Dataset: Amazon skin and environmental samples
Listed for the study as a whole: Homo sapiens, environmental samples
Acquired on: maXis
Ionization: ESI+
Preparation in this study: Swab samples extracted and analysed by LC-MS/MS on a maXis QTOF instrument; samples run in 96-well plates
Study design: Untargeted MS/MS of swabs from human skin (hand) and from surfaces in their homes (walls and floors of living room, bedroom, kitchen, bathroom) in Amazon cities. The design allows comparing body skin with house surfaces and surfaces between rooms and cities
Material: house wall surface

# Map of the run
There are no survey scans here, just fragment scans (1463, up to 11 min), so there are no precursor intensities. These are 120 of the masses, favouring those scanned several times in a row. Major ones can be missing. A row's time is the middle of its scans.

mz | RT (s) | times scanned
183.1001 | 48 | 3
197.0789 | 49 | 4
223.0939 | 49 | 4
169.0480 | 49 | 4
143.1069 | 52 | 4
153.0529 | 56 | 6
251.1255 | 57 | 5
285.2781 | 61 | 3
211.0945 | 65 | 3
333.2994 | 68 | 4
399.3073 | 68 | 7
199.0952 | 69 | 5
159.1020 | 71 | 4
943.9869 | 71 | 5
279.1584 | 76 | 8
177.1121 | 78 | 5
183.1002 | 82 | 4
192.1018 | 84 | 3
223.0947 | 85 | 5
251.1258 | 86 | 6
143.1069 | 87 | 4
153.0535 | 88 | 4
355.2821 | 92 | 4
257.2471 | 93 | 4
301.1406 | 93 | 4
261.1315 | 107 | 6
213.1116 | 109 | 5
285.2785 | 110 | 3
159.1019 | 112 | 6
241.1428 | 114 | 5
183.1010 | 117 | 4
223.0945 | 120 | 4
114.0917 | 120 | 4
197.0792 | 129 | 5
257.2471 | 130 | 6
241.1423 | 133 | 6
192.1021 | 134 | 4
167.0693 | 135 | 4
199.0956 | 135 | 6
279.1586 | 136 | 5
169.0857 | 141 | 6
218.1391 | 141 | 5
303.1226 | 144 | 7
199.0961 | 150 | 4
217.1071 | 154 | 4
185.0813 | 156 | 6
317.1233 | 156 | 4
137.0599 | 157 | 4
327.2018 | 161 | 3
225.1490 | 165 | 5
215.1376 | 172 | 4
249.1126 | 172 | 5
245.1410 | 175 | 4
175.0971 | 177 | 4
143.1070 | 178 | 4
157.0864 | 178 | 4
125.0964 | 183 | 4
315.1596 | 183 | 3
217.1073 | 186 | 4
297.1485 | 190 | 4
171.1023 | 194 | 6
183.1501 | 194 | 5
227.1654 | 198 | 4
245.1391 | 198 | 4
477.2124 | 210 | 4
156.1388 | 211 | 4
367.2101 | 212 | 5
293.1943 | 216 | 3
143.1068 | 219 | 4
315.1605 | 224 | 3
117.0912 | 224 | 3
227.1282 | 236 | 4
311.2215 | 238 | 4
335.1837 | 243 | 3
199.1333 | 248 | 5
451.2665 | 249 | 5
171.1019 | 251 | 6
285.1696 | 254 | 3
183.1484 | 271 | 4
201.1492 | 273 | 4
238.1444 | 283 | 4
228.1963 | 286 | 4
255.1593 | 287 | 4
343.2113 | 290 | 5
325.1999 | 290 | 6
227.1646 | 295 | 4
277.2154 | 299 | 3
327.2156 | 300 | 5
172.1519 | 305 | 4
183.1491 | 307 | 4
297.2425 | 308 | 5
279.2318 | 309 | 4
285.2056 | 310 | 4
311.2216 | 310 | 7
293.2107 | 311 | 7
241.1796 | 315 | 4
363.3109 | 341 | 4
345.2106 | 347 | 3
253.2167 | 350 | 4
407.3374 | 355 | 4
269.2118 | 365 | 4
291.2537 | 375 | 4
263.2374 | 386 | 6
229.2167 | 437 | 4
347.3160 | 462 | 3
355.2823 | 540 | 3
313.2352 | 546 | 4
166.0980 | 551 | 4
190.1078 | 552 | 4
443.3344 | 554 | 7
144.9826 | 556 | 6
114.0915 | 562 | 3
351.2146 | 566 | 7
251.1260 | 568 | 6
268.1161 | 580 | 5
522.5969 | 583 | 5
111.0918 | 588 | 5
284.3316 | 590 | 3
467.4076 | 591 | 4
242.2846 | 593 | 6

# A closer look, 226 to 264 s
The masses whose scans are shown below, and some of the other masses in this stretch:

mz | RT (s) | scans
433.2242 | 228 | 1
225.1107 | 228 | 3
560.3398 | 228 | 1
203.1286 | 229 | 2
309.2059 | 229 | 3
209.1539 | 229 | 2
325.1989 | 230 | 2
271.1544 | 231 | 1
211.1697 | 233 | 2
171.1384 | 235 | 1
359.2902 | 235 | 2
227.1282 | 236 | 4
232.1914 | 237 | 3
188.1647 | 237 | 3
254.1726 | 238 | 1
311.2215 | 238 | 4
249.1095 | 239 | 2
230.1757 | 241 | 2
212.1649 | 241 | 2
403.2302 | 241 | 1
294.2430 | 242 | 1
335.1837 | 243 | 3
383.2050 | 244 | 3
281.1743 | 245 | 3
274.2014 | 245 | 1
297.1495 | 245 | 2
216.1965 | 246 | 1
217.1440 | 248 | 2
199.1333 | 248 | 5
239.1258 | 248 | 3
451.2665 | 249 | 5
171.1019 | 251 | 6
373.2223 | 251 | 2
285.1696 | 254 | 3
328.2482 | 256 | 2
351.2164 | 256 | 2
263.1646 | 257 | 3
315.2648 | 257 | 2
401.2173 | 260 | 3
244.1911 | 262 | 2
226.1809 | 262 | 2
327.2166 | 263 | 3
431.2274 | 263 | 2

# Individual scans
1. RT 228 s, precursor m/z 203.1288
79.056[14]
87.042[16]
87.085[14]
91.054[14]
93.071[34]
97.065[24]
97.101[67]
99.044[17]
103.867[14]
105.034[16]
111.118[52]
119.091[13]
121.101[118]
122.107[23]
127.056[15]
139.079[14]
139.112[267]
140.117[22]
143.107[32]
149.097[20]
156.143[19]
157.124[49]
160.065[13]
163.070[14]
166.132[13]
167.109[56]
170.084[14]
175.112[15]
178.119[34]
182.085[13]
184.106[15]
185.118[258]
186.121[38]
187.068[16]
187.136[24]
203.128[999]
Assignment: Assigned ions: 185.118 C10H17O3+, 139.112 C9H15O+. C10H19O4+; most likely C10H18O4 as [M+H]+. No structure assigned. Estimated probability 0.95. Likely class: Fatty Acyls.
Chance of each structure for C10H18O4 [M+H]+: Sebacic acid, O=C(O)CCCCCCCCC(=O)O, p=0.48; other, p=0.52

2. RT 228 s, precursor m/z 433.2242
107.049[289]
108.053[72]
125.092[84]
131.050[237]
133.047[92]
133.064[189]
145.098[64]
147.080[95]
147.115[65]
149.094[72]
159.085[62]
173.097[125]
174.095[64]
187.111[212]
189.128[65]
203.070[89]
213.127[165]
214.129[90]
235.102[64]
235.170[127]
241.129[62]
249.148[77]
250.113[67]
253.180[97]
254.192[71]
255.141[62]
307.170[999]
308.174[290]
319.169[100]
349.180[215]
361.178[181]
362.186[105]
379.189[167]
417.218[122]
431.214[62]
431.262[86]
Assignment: Assigned ions: 349.180 C23H25O3+, 307.170 C21H23O2+, 187.111 C13H15O+, 133.064 C9H9O+, 131.050 C9H7O+, 107.049 C7H7O+. C24H33O7+; most likely C24H32O7 as [M+H]+. No structure assigned. Estimated probability 0.93.

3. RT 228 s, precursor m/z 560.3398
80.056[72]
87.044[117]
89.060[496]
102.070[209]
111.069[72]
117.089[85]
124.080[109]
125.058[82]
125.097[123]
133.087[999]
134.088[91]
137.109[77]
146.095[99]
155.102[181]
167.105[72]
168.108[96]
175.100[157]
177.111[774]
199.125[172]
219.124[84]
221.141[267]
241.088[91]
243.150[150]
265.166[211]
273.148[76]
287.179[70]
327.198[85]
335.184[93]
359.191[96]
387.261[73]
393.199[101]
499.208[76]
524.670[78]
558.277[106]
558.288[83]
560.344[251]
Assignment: Small ions: 133.087 C6H13O3+, 89.060 C4H9O2+, 87.044 C4H7O2+. Possible markers: 133.087 (polyethylene glycol unit), 89.060 (polyethylene glycol unit). No confident formula. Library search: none.

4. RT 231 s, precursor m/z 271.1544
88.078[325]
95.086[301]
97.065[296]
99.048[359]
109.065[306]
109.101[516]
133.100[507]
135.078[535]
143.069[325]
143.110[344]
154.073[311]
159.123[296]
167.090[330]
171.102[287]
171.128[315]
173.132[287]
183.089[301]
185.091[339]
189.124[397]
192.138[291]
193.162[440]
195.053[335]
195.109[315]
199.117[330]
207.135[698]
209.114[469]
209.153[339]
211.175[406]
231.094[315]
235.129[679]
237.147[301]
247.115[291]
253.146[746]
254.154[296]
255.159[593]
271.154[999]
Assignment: Precursor loses C6H10O5 to 109.101. Assigned ions: 209.153 C13H21O2+, 133.100 C10H13+, 109.101 C8H13+. C14H23O5+; most likely C14H22O5 as [M+H]+. No structure assigned. Much of the strong signal is not assigned to this ion.

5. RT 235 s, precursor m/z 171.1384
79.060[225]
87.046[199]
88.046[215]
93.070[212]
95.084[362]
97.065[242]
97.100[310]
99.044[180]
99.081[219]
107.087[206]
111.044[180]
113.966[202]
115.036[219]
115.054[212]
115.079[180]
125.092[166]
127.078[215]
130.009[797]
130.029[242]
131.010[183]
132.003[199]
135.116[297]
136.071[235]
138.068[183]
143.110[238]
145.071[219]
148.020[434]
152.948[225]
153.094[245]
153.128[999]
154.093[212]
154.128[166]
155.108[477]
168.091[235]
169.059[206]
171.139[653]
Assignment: Precursor loses H2O to 153.128, 2 H2O to 135.116. Fragments: 153.128 C10H17O+, 135.116 C10H15+. The ion is C10H19O2+. May be an in-source fragment. Much of the strong signal is not assigned to this ion.

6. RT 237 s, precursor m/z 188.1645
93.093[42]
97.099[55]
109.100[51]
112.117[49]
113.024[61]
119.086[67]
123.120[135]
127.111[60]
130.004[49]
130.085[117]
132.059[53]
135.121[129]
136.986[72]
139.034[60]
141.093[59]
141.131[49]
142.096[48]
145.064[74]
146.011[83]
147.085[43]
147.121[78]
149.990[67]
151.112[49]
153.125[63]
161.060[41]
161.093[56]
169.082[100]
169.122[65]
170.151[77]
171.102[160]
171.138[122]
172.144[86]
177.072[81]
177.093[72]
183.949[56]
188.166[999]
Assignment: Precursor loses NH3 to 171.138. Assigned ions: 171.138 C10H19O2+, 130.085 C6H12NO2+, 127.111 C8H15O+. Ion formula probably C10H22NO2+.

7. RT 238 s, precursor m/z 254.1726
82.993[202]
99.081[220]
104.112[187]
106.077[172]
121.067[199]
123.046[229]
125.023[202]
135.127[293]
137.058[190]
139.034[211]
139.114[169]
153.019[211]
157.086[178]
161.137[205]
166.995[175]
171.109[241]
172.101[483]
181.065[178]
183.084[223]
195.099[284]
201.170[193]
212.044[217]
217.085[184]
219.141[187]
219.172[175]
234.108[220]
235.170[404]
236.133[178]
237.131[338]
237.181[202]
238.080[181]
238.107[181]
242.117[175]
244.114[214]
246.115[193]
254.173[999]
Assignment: Precursor loses C3H9N to 195.099. The ion is C12H25NNaO3+. Another ion of the same compound would help confirm this. Much of the strong signal is not assigned to this ion.

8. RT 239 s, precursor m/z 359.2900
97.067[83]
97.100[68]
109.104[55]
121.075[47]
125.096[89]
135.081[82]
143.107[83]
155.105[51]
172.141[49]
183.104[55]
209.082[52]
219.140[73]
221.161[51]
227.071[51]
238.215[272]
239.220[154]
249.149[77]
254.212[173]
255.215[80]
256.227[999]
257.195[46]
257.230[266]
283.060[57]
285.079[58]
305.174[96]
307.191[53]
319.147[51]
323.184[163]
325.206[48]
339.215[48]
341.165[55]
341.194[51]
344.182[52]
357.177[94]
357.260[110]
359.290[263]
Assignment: Small ions: 143.107 C8H15O2+, 135.081 C9H11O+, 97.100 C7H13+. Ranked ion formulas (unconfirmed): C19H39N2O4+, score 0.28. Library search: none.

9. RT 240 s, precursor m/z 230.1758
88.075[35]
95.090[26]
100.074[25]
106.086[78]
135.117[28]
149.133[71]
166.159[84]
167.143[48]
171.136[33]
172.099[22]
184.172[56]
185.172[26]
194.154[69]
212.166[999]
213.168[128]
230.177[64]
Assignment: Fragments: 212.166 C12H22NO2+, 166.159 C11H20N+. C12H24NO3+; most likely C12H23NO3 as [M+H]+. No structure assigned. Estimated probability 0.93. Likely class: Fatty Acyls.
Chance of each structure for C12H23NO3 [M+H]+: 12-amino-12-oxododecanoic acid, NC(=O)CCCCCCCCCCC(=O)O (in silico), p=0.21; other, p=0.79

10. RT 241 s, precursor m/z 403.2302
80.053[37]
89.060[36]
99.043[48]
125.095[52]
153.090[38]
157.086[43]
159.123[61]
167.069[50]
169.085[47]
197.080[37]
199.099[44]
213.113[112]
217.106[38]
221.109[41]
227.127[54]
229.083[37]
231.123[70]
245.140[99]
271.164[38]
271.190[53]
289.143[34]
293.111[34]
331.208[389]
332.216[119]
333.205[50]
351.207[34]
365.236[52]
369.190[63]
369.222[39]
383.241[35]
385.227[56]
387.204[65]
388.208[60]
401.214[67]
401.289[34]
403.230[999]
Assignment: Small ions: 159.123 C6H15N4O+, 89.060 C4H9O2+. No confident formula. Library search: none.

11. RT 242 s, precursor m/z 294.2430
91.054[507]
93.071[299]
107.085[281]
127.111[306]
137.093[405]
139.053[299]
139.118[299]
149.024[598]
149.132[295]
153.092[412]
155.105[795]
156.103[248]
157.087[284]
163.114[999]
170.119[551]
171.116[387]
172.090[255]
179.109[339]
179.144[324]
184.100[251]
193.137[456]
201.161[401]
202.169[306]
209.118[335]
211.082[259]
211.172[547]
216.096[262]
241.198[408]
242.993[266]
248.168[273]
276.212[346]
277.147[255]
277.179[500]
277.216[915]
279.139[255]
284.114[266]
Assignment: Precursor loses NH3 to 277.216. Assigned ions: 277.216 C18H29O2+, 179.144 C12H19O+, 127.111 C8H15O+, 91.054 C7H7+. Ion formula probably C18H32NO2+. Much of the strong signal is not assigned to this ion.

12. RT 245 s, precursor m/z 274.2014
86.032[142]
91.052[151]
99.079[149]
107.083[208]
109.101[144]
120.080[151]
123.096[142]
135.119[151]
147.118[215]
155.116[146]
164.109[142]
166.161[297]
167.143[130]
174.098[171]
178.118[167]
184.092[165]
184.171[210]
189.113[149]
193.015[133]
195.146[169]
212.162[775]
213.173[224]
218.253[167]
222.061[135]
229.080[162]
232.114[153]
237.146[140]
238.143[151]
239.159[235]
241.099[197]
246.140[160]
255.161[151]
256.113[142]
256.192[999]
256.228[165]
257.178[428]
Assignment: Ion formula probably C14H28NO4+. Another ion of the same compound would help confirm this. Much of the strong signal is not assigned to this ion.

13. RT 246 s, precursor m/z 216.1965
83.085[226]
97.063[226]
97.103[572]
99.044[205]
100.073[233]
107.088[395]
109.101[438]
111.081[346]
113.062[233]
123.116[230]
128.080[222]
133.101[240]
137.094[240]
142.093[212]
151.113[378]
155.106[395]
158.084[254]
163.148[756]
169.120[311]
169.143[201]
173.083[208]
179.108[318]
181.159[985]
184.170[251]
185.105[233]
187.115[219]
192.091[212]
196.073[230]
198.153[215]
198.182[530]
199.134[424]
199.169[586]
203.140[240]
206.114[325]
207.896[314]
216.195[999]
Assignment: Precursor loses NH3 to 199.169, CH4O to 184.170, H2O + NH3 to 181.159. Fragment formulas: 199.169 C12H23O2+, 181.159 C12H21O+, 163.148 C12H19+, 109.101 C8H13+. The ion is C12H26NO2+. Much of the strong signal is not assigned to this ion.

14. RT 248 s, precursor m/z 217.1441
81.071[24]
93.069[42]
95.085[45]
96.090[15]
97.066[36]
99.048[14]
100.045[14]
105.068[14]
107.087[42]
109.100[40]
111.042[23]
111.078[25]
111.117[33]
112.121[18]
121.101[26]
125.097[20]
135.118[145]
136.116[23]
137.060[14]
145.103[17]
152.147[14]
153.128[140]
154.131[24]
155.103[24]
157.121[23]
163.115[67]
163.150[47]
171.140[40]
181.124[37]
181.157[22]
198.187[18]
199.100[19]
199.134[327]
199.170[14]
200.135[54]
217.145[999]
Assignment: Peaks explained: 199.134 C11H19O3+, 153.128 C10H17O+, 135.118 C10H15+, 95.085 C7H11+. The ion is C11H21O4+. Estimated probability 1.00.
Chance of each structure for C11H20O4 [M+H]+: Undecanedioic acid, O=C(O)CCCCCCCCCC(=O)O, p=0.32; other, p=0.68

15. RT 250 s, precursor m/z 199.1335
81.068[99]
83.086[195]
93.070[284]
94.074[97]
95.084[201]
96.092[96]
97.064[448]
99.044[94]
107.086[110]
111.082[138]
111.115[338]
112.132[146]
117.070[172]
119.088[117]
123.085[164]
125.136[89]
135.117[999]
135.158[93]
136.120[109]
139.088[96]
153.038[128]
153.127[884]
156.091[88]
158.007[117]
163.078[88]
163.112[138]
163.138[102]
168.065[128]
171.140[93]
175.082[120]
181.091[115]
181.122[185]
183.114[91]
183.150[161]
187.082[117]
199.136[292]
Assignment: Fragment formulas: 153.127 C10H17O+, 135.117 C10H15+, 97.064 C6H9O+, 93.070 C7H9+. The ion is C11H19O3+. Estimated probability 1.00.

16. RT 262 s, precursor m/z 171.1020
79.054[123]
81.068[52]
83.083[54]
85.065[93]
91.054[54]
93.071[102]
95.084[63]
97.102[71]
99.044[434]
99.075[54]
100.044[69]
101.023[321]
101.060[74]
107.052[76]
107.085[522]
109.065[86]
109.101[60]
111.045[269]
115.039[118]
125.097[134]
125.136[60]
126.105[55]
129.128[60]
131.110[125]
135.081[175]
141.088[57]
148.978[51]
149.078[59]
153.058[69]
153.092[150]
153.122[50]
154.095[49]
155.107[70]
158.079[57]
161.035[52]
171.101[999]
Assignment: Assigned product ions: 111.045 C6H7O2+, 107.085 C8H11+, 101.023 C4H5O3+, 99.044 C5H7O2+. The ion is C9H15O3+. Estimated probability 1.00.

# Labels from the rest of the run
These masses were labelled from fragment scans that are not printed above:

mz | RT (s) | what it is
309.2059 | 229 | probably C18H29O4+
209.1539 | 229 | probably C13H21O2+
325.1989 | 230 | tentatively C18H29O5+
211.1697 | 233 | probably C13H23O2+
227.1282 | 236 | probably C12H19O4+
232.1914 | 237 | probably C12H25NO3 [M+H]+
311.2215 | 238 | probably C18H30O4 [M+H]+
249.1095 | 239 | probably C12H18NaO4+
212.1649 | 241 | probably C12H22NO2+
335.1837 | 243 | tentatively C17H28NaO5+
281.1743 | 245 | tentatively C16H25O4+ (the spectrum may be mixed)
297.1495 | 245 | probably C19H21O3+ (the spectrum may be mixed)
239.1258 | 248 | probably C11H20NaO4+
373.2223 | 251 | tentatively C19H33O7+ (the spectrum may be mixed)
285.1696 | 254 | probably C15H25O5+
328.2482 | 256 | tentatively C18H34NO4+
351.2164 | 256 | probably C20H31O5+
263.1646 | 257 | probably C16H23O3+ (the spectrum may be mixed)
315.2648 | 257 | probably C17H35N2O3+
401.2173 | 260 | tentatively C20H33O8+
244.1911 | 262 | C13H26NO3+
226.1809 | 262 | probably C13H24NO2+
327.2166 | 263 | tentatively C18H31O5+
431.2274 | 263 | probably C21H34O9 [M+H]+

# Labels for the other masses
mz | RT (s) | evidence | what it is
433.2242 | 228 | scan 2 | probably C24H32O7 [M+H]+
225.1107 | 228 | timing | probably [M+Na]+ of the molecule that gives 203.1286 (C10H18O4)
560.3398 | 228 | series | likely a PEG-type polymer or detergent, one of a series 44.026 Da apart in neutral mass
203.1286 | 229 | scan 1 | probably C10H18O4 [M+H]+
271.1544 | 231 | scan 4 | probably C14H22O5 [M+H]+ (the spectrum may be mixed)
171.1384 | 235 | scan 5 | probably C10H19O2+ (the spectrum may be mixed)
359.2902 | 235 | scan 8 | no label
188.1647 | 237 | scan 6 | tentatively C10H22NO2+
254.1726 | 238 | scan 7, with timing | probably [M+Na]+ of the molecule that gives 232.1914 (C12H25NO3)
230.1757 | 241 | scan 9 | probably C12H23NO3 [M+H]+
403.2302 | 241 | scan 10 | no label
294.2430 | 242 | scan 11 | tentatively C18H32NO2+ (the spectrum may be mixed)
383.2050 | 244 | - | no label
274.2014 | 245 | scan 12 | tentatively C14H28NO4+ (the spectrum may be mixed)
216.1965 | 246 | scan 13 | probably C12H26NO2+ (the spectrum may be mixed)
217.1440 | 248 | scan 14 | C11H21O4+
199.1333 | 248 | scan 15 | C11H19O3+
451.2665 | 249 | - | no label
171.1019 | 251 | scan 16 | C9H15O3+

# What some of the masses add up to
- At 229 s, 2 masses probably come from one molecule, C10H18O4: 203.1286 [M+H]+ and 225.1107 [M+Na]+.
- At 237 s, 2 masses probably come from one molecule, C12H25NO3: 232.1914 [M+H]+ and 254.1726 [M+Na]+.